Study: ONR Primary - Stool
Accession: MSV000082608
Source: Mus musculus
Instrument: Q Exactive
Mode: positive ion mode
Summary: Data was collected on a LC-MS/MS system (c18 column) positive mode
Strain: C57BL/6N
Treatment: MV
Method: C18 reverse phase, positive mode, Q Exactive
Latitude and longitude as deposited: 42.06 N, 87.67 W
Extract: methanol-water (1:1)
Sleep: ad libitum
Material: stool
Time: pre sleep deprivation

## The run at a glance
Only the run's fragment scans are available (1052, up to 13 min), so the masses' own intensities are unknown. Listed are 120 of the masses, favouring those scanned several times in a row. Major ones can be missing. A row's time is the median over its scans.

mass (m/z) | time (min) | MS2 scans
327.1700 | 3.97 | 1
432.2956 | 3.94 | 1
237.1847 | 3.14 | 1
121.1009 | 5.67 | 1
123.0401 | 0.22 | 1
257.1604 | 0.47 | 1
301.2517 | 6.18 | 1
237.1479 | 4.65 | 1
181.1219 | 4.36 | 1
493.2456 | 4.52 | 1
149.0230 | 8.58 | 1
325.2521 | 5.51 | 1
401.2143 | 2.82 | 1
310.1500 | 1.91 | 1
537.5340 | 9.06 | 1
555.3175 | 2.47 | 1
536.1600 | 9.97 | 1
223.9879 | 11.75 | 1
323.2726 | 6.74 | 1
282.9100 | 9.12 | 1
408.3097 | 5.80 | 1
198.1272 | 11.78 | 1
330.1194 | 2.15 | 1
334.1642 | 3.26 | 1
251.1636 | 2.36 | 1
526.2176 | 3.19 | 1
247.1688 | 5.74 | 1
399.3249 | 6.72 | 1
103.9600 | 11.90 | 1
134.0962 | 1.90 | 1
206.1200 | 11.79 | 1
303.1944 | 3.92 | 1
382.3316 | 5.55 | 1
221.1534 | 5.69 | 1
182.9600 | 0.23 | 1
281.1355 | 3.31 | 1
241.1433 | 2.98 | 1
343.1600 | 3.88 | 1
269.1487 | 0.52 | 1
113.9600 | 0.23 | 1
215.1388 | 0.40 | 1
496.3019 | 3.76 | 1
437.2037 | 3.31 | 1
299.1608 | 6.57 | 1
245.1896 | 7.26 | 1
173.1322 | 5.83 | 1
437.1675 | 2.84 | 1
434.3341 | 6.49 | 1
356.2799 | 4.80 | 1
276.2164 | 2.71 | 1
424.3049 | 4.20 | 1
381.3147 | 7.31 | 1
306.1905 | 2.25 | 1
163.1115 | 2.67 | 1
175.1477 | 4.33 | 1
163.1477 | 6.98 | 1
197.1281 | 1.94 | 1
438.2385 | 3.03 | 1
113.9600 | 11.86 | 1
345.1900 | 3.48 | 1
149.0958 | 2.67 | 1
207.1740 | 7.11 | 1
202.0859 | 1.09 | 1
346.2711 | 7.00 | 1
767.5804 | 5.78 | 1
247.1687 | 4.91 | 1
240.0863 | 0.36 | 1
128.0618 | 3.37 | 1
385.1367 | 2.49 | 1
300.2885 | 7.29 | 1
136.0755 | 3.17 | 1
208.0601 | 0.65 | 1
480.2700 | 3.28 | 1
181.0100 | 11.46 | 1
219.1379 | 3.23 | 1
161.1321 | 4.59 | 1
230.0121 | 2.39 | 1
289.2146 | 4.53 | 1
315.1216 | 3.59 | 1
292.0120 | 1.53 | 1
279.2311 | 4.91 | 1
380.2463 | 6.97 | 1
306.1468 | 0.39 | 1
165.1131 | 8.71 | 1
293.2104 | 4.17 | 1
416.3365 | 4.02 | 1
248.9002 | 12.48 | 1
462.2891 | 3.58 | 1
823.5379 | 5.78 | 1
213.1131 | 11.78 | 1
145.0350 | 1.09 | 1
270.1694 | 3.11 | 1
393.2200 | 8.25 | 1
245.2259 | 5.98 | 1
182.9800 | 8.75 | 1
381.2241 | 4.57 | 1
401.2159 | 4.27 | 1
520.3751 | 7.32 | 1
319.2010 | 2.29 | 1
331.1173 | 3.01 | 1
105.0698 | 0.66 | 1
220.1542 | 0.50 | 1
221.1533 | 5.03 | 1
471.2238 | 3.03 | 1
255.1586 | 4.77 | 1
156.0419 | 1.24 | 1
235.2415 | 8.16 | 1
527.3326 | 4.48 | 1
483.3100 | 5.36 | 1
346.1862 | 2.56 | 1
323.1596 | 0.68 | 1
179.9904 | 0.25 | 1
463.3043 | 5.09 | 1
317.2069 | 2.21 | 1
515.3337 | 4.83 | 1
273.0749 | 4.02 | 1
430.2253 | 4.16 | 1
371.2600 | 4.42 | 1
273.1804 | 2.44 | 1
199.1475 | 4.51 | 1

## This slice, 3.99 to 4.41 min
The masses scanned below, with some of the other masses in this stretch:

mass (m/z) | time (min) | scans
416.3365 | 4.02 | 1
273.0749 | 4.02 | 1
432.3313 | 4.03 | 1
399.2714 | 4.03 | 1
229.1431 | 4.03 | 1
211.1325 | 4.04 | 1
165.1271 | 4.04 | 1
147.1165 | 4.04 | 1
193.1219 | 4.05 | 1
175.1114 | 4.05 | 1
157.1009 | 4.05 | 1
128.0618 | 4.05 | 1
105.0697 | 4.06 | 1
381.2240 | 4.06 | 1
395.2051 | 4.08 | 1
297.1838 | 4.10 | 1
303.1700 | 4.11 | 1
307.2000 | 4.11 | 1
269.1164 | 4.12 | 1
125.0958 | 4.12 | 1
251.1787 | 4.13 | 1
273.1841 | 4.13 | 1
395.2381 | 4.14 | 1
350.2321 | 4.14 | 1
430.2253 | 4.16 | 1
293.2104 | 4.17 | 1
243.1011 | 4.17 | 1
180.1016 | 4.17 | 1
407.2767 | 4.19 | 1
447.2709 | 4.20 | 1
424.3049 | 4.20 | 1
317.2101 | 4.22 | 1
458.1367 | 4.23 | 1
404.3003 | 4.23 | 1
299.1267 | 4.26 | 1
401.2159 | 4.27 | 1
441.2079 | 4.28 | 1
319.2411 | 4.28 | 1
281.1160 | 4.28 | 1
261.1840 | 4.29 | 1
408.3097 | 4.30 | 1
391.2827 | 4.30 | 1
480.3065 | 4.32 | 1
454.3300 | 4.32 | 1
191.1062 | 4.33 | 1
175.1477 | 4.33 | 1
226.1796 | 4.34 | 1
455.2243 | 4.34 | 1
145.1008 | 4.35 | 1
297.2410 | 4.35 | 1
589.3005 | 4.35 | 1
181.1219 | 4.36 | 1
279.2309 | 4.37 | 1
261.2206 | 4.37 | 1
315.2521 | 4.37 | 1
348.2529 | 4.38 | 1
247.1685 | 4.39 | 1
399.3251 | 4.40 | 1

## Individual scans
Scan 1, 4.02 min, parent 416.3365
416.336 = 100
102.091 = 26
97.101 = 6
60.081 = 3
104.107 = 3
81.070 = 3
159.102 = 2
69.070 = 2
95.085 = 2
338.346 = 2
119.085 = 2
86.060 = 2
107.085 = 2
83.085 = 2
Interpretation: Tentative composition C23H46NO5+. Estimated probability 0.85.
Peaks: m/z 60.081 C3H10N+ | m/z 69.070 C5H9+ | m/z 81.070 C6H9+ | m/z 83.085 C6H11+ | m/z 86.060 C4H8NO+ | m/z 95.085 C7H11+ | m/z 97.101 C7H13+ | m/z 102.091 C5H12NO+ | m/z 104.107 C5H14NO+ | m/z 107.085 C8H11+ | m/z 119.085 C9H11+ | m/z 159.102 C8H15O3+ | m/z 416.336 C23H46NO5+ (precursor)

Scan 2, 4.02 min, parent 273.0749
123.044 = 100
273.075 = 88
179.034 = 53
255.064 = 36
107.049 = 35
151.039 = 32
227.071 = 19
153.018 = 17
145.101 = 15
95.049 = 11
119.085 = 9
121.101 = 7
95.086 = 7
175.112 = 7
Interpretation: Level 3: related to the [M+H]+ ion of Dihydrodaidzein, O=C1c2ccc(O)cc2OCC1c1ccc(O)cc1, with +O (+15.9949 Da). (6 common, 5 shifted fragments) That gives C15H12O5 ([M+H]+). The link is tentative.
Peaks: m/z 95.049 C6H7O+ loss of C9H6O4 | m/z 107.049 C7H7O+ loss of C8H6O4 | m/z 123.044 C7H7O2+ loss of C8H6O3 | m/z 151.039 C8H7O3+ loss of C7H6O2 | m/z 153.018 C7H5O4+ loss of C8H8O | m/z 179.034 C9H7O4+ loss of C6H6O | m/z 227.071 C14H11O3+ loss of CH2O2 | m/z 255.064 C15H11O4+ loss of H2O | m/z 273.075 C15H13O5+ (precursor)

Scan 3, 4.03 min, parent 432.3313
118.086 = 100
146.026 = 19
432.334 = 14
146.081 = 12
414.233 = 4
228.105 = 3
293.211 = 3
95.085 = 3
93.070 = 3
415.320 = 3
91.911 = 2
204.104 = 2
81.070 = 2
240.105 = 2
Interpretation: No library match. Candidate ion formulas, none certain: C23H46NO6+ 0.31. By mass alone: 146.081 C6H12NO3+, 118.086 C5H12NO2+.

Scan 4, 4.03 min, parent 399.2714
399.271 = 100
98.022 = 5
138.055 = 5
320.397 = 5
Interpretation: Tentative composition C20H40NaO6+. This scan alone may not settle the call.

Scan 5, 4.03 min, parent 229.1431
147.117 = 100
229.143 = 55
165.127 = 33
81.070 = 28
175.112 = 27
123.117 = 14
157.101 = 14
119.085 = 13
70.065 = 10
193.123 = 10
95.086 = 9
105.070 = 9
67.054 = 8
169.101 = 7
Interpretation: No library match. No formula scored well. Losses from the precursor: 3 H2O to 175.112, CH2O2 + H2O to 165.127. By mass alone: 165.127 C11H17O+, 123.117 C9H15+, 95.086 C7H11+, 81.070 C6H9+, 70.065 C4H8N+, 67.054 C5H7+.

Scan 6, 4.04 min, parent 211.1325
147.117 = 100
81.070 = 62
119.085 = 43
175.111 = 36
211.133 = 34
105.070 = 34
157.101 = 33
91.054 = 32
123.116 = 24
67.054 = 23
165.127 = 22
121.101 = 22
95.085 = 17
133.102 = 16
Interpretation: Tentatively the lipid FA 12:2;O2 (C12H20O4, [M+H-H2O]+). Estimated probability 0.50.
Peaks: m/z 67.054 C5H7+ loss of C7H12O3 | m/z 81.070 C6H9+ loss of C6H10O3 | m/z 91.054 C7H7+ loss of C5H12O3 | m/z 95.085 C7H11+ loss of C5H8O3 | m/z 105.070 C8H9+ loss of C4H10O3 | m/z 119.085 C9H11+ loss of C3H8O3 | m/z 121.101 C9H13+ loss of C3H6O3 | m/z 123.116 C9H15+ loss of C3H4O3 | m/z 133.102 C10H13+ loss of C2H6O3 | m/z 147.117 C11H15+ loss of CH2O2 + H2O | m/z 157.101 C12H13+ loss of 3 H2O | m/z 165.127 C11H17O+ loss of CH2O2 | m/z 175.111 C12H15O+ loss of 2 H2O | m/z 211.133 C12H19O3+ (precursor)

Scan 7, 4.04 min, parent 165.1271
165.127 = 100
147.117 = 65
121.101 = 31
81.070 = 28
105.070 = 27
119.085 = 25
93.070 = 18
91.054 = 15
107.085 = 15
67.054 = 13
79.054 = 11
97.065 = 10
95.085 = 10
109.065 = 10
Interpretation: Ion formula C11H17O+; adduct and structure open. Estimated probability 1.00. Likely class: Organooxygen compounds. Possibly formed in the source.
Peaks: m/z 67.054 C5H7+ loss of C6H10O | m/z 79.054 C6H7+ loss of C5H10O | m/z 81.070 C6H9+ loss of C5H8O | m/z 91.054 C7H7+ loss of C4H10O | m/z 93.070 C7H9+ loss of C4H8O | m/z 95.085 C7H11+ loss of C4H6O | m/z 97.065 C6H9O+ loss of C5H8 | m/z 105.070 C8H9+ loss of C3H8O | m/z 107.085 C8H11+ loss of C3H6O | m/z 109.065 C7H9O+ loss of C4H8 | m/z 119.085 C9H11+ loss of C2H6O | m/z 121.101 C9H13+ loss of C2H4O | m/z 147.117 C11H15+ loss of H2O | m/z 165.127 C11H17O+ (precursor)

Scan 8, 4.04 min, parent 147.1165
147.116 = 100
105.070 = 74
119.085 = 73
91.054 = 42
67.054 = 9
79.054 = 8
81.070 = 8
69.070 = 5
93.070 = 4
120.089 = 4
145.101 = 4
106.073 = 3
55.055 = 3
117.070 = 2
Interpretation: Ion formula C11H15+; adduct and structure open. Estimated probability 1.00.
Peaks: m/z 67.054 C5H7+ loss of C6H8 | m/z 69.070 C5H9+ loss of C6H6 | m/z 79.054 C6H7+ loss of C5H8 | m/z 81.070 C6H9+ loss of C5H6 | m/z 91.054 C7H7+ loss of C4H8 | m/z 93.070 C7H9+ loss of C4H6 | m/z 105.070 C8H9+ loss of C3H6 | m/z 119.085 C9H11+ loss of C2H4 | m/z 147.116 C11H15+ (precursor)

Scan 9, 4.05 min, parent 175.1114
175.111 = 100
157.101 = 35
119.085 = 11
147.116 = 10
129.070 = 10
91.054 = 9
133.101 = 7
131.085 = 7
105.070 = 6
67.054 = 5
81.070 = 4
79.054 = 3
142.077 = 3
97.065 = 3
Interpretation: Ion formula C12H15O+; adduct and structure open. Possibly formed in the source. Estimated probability 1.00.
Peaks: m/z 67.054 C5H7+ loss of C7H8O | m/z 79.054 C6H7+ loss of C6H8O | m/z 81.070 C6H9+ loss of C6H6O | m/z 91.054 C7H7+ loss of C5H8O | m/z 97.065 C6H9O+ loss of C6H6 | m/z 105.070 C8H9+ loss of C4H6O | m/z 119.085 C9H11+ loss of C3H4O | m/z 129.070 C10H9+ loss of C2H6O | m/z 131.085 C10H11+ loss of C2H4O | m/z 133.101 C10H13+ loss of C2H2O | m/z 147.116 C11H15+ loss of CO | m/z 157.101 C12H13+ loss of H2O | m/z 175.111 C12H15O+ (precursor)

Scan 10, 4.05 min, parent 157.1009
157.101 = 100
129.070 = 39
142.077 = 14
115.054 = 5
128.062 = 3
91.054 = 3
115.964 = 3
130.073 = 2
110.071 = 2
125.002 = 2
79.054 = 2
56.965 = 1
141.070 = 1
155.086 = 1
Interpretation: Ion formula C12H13+; adduct and structure open. Estimated probability 1.00.
Peaks: m/z 79.054 C6H7+ loss of C6H6 | m/z 91.054 C7H7+ loss of C5H6 | m/z 115.054 C9H7+ loss of C3H6 | m/z 129.070 C10H9+ loss of C2H4 | m/z 142.077 C11H10+• | m/z 157.101 C12H13+ (precursor)

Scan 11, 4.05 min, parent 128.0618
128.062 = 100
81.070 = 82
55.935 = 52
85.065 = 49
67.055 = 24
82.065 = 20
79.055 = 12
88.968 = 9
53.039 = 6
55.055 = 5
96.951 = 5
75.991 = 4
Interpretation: Likely inorganic or metal-containing ion. This scan alone may not settle the call. Estimated probability 0.78.

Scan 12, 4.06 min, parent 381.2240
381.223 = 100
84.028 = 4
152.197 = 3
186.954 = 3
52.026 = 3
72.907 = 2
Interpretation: Tentative composition C19H34NaO6+. This ion alone may not settle the call.

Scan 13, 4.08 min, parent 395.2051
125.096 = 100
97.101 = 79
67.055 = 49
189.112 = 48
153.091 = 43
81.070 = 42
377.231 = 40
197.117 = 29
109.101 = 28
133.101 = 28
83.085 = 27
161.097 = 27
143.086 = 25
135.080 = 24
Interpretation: Tentative composition C21H31O7+. Estimated probability 0.72.
Peaks: m/z 67.055 C5H7+ | m/z 81.070 C6H9+ | m/z 83.085 C6H11+ | m/z 97.101 C7H13+ | m/z 109.101 C8H13+ | m/z 125.096 C8H13O+ | m/z 133.101 C10H13+ | m/z 135.080 C9H11O+ | m/z 143.086 C11H11+ | m/z 153.091 C9H13O2+ | m/z 161.097 C11H13O+ | m/z 189.112 C9H17O4+ | m/z 197.117 C11H17O3+ loss of C10H14O4

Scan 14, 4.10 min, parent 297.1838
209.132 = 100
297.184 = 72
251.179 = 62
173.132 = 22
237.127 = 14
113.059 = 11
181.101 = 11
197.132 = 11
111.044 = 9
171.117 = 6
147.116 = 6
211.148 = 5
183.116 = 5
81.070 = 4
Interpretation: C20H25O2+; most likely C20H24O2 as [M+H]+. No structure assigned. Estimated probability 0.93.
Candidates for C20H24O2 [M+H]+, with the chance of each: CC(C)c1ccc2c(c1)CCC1C3=C(CCC21C)C(=O)OC3 (0.44) | something else (0.56)
Peaks: m/z 81.070 C6H9+ | m/z 111.044 C6H7O2+ loss of C14H18 | m/z 113.059 C6H9O2+ loss of C14H16 | m/z 147.116 C11H15+ loss of C9H10O2 | m/z 171.117 C13H15+ loss of C7H10O2 | m/z 173.132 C13H17+ loss of C7H8O2 | m/z 181.101 C14H13+ loss of C6H12O2 | m/z 183.116 C14H15+ loss of C6H10O2 | m/z 197.132 C15H17+ loss of C5H8O2 | m/z 209.132 C16H17+ loss of C4H8O2 | m/z 211.148 C16H19+ loss of C4H6O2 | m/z 237.127 C17H17O+ loss of C3H8O | m/z 251.179 C19H23+ loss of CH2O2 | m/z 297.184 C20H25O2+ (precursor)

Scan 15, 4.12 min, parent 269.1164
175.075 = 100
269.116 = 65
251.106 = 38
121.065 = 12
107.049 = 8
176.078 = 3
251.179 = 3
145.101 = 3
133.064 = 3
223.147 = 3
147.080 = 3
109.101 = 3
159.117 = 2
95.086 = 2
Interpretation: Ion formula C17H17O3+; adduct and structure open. Estimated probability 1.00.
Peaks: m/z 107.049 C7H7O+ loss of C10H10O2 | m/z 121.065 C8H9O+ loss of C9H8O2 | m/z 175.075 C11H11O2+ loss of C6H6O | m/z 251.106 C17H15O2+ loss of H2O | m/z 269.116 C17H17O3+ (precursor)

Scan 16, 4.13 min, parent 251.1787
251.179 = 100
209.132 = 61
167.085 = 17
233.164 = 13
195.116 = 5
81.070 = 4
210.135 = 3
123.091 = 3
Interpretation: Ion formula C19H23+; adduct and structure open. Estimated probability 0.99.
Peaks: m/z 81.070 C6H9+ loss of C13H14 | m/z 167.085 C13H11+ loss of C6H12 | m/z 195.116 C15H15+ loss of C4H8 | m/z 209.132 C16H17+ loss of C3H6 | m/z 251.179 C19H23+ (precursor)

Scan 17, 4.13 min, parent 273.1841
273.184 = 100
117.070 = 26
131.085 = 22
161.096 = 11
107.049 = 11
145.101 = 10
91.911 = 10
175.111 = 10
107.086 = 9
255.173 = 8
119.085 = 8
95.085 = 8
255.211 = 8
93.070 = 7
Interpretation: Ion formula C18H25O2+; adduct and structure open. Estimated probability 0.99.
Peaks: m/z 93.070 C7H9+ loss of C11H16O2 | m/z 95.085 C7H11+ loss of C11H14O2 | m/z 107.049 C7H7O+ loss of C11H18O | m/z 107.086 C8H11+ loss of C10H14O2 | m/z 117.070 C9H9+ loss of C9H16O2 | m/z 119.085 C9H11+ loss of C9H14O2 | m/z 131.085 C10H11+ loss of C8H14O2 | m/z 145.101 C11H13+ loss of C7H12O2 | m/z 161.096 C11H13O+ loss of C7H12O | m/z 175.111 C12H15O+ loss of C6H10O | m/z 255.173 C18H23O+ loss of H2O | m/z 273.184 C18H25O2+ (precursor)

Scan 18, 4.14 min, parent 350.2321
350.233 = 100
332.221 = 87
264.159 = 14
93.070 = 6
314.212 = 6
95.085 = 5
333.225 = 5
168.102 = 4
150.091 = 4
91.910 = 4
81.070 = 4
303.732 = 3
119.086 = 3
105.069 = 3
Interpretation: Ion formula C20H32NO4+; adduct and structure open. Estimated probability 1.00.
Peaks: m/z 81.070 C6H9+ | m/z 93.070 C7H9+ | m/z 95.085 C7H11+ | m/z 150.091 C9H12NO+ | m/z 168.102 C9H14NO2+ loss of C11H18O2 | m/z 264.159 C15H22NO3+ loss of C5H10O | m/z 314.212 C20H28NO2+ loss of 2 H2O | m/z 332.221 C20H30NO3+ loss of H2O | m/z 350.233 C20H32NO4+ (precursor)

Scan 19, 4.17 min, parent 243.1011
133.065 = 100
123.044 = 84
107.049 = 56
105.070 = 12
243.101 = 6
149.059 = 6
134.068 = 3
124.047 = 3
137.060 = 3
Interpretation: [M+H]+ of Equol (C15H14O3); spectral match. C1(c2ccc(O)cc2)COc2cc(O)ccc2C1.
Peaks: m/z 105.070 C8H9+ loss of C7H6O3 | m/z 107.049 C7H7O+ hydroxybenzyl | m/z 123.044 C7H7O2+ loss of C8H8O | m/z 133.065 C9H9O+ loss of C6H6O2 | m/z 137.060 C8H9O2+ loss of C7H6O | m/z 149.059 C9H9O2+ (piece *C1COc2cc(O)ccc2C1) | m/z 243.101 C15H15O3+ (precursor)

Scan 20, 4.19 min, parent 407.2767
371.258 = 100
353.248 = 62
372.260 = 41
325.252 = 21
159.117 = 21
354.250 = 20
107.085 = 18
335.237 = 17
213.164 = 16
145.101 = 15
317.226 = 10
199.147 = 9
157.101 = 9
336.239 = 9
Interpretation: Likely 3-alpha-7-beta-12-keto, CC(CCC(=O)O)C1CCC2C3C(O)CC4CC(O)CCC4(C)C3CC(=O)C12C or a close isomer (C24H38O5, [M+H]+). Estimated probability 0.72. Likely class: Steroids and steroid derivatives.
Candidates for C24H38O5 [M+H]+, with the chance of each: 3-alpha-7-beta-12-keto, CC(CCC(=O)O)C1CCC2C3C(O)CC4CC(O)CCC4(C)C3CC(=O)C12C (0.23) | CC(CCC(=O)O)C1CCC2C3C(=O)CC4CC(O)CCC4(C)C3C(O)CC12C (0.09) | 3alpha,12beta-Dihydroxy-11-oxo-5beta-cholan-24-oic Acid, CC(CCC(=O)O)C1CCC2C3CCC4CC(O)CCC4(C)C3C(=O)C(O)C12C (0.08) | CC(CCC(=O)O)C1CC(=O)C2C3CCC4CC(O)CCC4(C)C3CC(O)C12C (0.03) | something else (0.57)
Peaks: m/z 107.085 C8H11+ | m/z 145.101 C11H13+ | m/z 157.101 C12H13+ | m/z 159.117 C12H15+ | m/z 199.147 C15H19+ | m/z 213.164 C16H21+ loss of C8H18O5 | m/z 317.226 C24H29+ | m/z 325.252 C23H33O+ | m/z 335.237 C24H31O+ | m/z 353.248 C24H33O2+ loss of 3 H2O | m/z 371.258 C24H35O3+ loss of 2 H2O

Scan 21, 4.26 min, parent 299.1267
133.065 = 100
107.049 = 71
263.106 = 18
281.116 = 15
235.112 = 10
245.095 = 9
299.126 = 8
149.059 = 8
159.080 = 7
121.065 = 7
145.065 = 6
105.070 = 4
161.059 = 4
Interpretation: [M+H]+, C18H18O4, O=C1OCC(Cc2cccc(O)c2)C1Cc1cccc(O)c1, Enterolactone [level 2].
Peaks: m/z 105.070 C8H9+ loss of C10H10O4 | m/z 107.049 C7H7O+ (piece *Cc1cccc(O)c1) | m/z 121.065 C8H9O+ loss of C10H10O3 | m/z 133.065 C9H9O+ loss of C9H10O3 | m/z 145.065 C10H9O+ loss of C8H10O3 | m/z 149.059 C9H9O2+ loss of C9H10O2 | m/z 159.080 C11H11O+ loss of C7H8O3 | m/z 161.059 C10H9O2+ loss of C8H10O2 | m/z 235.112 C17H15O+ loss of CH2O2 + H2O | m/z 245.095 C18H13O+ loss of 3 H2O | m/z 263.106 C18H15O2+ loss of 2 H2O | m/z 281.116 C18H17O3+ loss of H2O | m/z 299.126 C18H19O4+ (precursor)

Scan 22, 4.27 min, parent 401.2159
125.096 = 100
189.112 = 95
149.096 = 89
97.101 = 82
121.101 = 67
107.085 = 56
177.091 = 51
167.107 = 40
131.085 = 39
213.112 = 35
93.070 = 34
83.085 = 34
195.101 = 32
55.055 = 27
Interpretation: C20H33O8+; most likely C20H32O8 as [M+H]+. No structure assigned. Estimated probability 0.92.
Peaks: m/z 55.055 C4H7+ | m/z 83.085 C6H11+ | m/z 93.070 C7H9+ | m/z 97.101 C7H13+ | m/z 107.085 C8H11+ | m/z 121.101 C9H13+ | m/z 125.096 C8H13O+ | m/z 131.085 C10H11+ | m/z 149.096 C10H13O+ | m/z 167.107 C10H15O2+ | m/z 177.091 C11H13O2+ | m/z 189.112 C9H17O4+ | m/z 195.101 C11H15O3+ | m/z 213.112 C11H17O4+ loss of C9H16O4

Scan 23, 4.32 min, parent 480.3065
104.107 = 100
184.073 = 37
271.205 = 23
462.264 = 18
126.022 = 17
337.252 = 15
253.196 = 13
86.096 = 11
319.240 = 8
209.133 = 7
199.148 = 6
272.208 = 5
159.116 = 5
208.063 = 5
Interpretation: Fragments are those of a lysophosphatidylcholine. Mass fits LPC 15:1, C23H46NO7P, as [M+H]+.
Peaks: m/z 86.096 C5H12N+ | m/z 104.107 C5H14NO+ | m/z 159.116 C12H15+ | m/z 184.073 C5H15NO4P+ | m/z 199.148 C15H19+ | m/z 209.133 C16H17+ | m/z 253.196 C19H25+ | m/z 319.240 C17H36O3P+ loss of C6H11NO4

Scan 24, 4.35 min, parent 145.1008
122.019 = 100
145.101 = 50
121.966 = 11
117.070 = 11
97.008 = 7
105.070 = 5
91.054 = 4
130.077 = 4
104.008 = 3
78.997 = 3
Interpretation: Ion formula C11H13+; adduct and structure open. Much of the strong signal is not assigned to this ion.

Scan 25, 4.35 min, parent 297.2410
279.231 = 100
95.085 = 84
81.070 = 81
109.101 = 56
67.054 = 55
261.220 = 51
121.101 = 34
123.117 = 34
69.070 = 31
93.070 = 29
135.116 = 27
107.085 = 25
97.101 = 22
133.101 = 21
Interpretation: Tentatively the lipid FA 18:1;O2 (C18H34O4, [M+H-H2O]+). Estimated probability 0.55.
Peaks: m/z 67.054 C5H7+ | m/z 69.070 C5H9+ | m/z 81.070 C6H9+ | m/z 93.070 C7H9+ | m/z 95.085 C7H11+ | m/z 97.101 C7H13+ | m/z 107.085 C8H11+ loss of C10H22O3 | m/z 109.101 C8H13+ loss of C10H20O3 | m/z 121.101 C9H13+ loss of C9H20O3 | m/z 123.117 C9H15+ loss of C9H18O3 | m/z 133.101 C10H13+ | m/z 135.116 C10H15+ loss of C8H18O3 | m/z 261.220 C18H29O+ loss of 2 H2O | m/z 279.231 C18H31O2+ loss of H2O

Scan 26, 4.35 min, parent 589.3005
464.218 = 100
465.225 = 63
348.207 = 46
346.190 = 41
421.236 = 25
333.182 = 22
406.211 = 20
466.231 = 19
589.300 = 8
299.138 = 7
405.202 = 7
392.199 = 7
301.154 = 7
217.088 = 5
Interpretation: C33H41N4O6+; most likely C33H40N4O6 as [M+H]+. No structure assigned. Estimated probability 0.84.
Candidates for C33H40N4O6 [M+H]+, with the chance of each: CC=C1C(=CC2=NC(=Cc3[nH]c(CC4NC(=O)C(CC)=C4C)c(C)c3CCC(=O)O)C(CCC(=O)O)=C2C)NC(=O)C1C (in silico) (0.13) | something else (0.87)
Peaks: m/z 299.138 C17H19N2O3+ | m/z 301.154 C17H21N2O3+ | m/z 333.182 C21H23N3O+• | m/z 346.190 C22H24N3O+ | m/z 348.207 C22H26N3O+ | m/z 405.202 C21H29N2O6+ loss of C12H12N2 | m/z 406.211 C24H28N3O3+ loss of C9H13NO3 | m/z 421.236 C27H33O4+ loss of C6H8N4O2 | m/z 464.218 C26H30N3O5+ loss of C7H11NO | m/z 466.231 C26H32N3O5+ loss of C7H9NO | m/z 589.300 C33H41N4O6+ (precursor)

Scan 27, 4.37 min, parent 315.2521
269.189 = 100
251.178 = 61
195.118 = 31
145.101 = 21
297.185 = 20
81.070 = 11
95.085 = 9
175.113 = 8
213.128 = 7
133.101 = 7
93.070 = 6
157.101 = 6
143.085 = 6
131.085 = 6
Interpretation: Tentative composition C18H35O4+. This ion alone may not settle the call. Much of the strong signal is not assigned to this ion.

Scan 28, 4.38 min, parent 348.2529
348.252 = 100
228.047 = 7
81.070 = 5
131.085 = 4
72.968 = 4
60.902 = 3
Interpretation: Ion formula C21H34NO3+; adduct and structure open.

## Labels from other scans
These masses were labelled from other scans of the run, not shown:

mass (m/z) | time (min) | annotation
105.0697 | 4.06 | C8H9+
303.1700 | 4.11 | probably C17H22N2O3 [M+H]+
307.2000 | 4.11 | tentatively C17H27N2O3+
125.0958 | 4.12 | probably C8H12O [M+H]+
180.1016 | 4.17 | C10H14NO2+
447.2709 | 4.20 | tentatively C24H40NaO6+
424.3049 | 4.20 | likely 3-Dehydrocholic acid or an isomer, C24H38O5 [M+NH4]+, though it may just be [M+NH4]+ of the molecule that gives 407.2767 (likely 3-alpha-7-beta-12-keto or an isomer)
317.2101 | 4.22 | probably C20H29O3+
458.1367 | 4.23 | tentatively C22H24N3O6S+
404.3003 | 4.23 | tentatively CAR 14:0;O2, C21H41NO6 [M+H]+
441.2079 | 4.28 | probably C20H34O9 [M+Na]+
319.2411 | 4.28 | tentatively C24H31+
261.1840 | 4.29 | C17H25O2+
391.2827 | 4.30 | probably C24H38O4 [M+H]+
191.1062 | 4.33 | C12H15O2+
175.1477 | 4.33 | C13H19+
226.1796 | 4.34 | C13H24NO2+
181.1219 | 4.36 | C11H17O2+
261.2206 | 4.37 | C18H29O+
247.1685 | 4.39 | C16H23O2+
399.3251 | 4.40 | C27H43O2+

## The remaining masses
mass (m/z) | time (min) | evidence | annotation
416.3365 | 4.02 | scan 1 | tentatively C23H46NO5+
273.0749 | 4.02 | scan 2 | probably C15H12O5 [M+H]+
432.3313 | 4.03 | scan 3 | unknown
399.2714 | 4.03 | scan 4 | tentatively C20H40NaO6+
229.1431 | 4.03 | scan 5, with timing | probably [M+H]+ of the molecule that gives 211.1325 (tentatively FA 12:2;O2)
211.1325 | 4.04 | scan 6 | tentatively FA 12:2;O2, C12H20O4 [M+H-H2O]+
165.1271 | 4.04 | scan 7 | C11H17O+
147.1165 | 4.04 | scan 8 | C11H15+
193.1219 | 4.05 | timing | probably [M+H-2H2O]+ of the molecule that gives 211.1325 (tentatively FA 12:2;O2)
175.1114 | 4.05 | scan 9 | C12H15O+
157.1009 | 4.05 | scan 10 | C12H13+
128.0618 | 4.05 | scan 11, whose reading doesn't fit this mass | unknown
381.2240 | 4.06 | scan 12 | tentatively C19H34NaO6+
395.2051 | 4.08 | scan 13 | tentatively C21H31O7+
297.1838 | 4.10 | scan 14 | probably C20H24O2 [M+H]+
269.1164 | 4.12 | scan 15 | C17H17O3+
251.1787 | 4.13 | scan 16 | C19H23+
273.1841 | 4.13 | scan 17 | C18H25O2+
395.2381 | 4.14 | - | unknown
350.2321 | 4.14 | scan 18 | C20H32NO4+
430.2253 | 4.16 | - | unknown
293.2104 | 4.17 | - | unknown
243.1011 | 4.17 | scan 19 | putatively Equol, C15H14O3 [M+H]+
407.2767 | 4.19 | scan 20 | likely 3-alpha-7-beta-12-keto or an isomer, C24H38O5 [M+H]+
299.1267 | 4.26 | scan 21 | putatively Enterolactone, C18H18O4 [M+H]+
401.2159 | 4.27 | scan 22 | probably C20H32O8 [M+H]+
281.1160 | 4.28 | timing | probably [M+H-H2O]+ of the molecule that gives 299.1267 (putatively Enterolactone)
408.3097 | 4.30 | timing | probably [M+NH4]+ of the molecule that gives 391.2827 (C24H38O4)
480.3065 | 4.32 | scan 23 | LPC 15:1, C23H46NO7P [M+H]+
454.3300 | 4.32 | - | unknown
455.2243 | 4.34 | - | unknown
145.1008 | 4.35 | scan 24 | probably C11H13+ (the spectrum may be mixed)
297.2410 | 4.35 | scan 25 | tentatively FA 18:1;O2, C18H34O4 [M+H-H2O]+
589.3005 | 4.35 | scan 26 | probably C33H40N4O6 [M+H]+
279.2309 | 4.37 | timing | probably [M+H-2H2O]+ of the molecule that gives 297.2410 (tentatively FA 18:1;O2)
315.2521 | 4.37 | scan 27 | tentatively C18H35O4+ (the spectrum may be mixed)
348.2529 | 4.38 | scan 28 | probably C21H34NO3+

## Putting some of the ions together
- At 4.04 min, 3 masses probably come from one molecule, tentatively FA 12:2;O2 (C12H20O4): 211.1325 [M+H-H2O]+, 229.1431 [M+H]+ and 193.1219 [M+H-2H2O]+.
- At 4.26 min, 2 masses probably come from one molecule, putatively Enterolactone (C18H18O4): 299.1267 [M+H]+ and 281.1160 [M+H-H2O]+.
- At 4.30 min, 2 masses probably come from one molecule, C24H38O4: 391.2827 [M+H]+ and 408.3097 [M+NH4]+.
- At 4.35 min, 2 masses probably come from one molecule, tentatively FA 18:1;O2 (C18H34O4): 297.2410 [M+H-H2O]+ and 279.2309 [M+H-2H2O]+.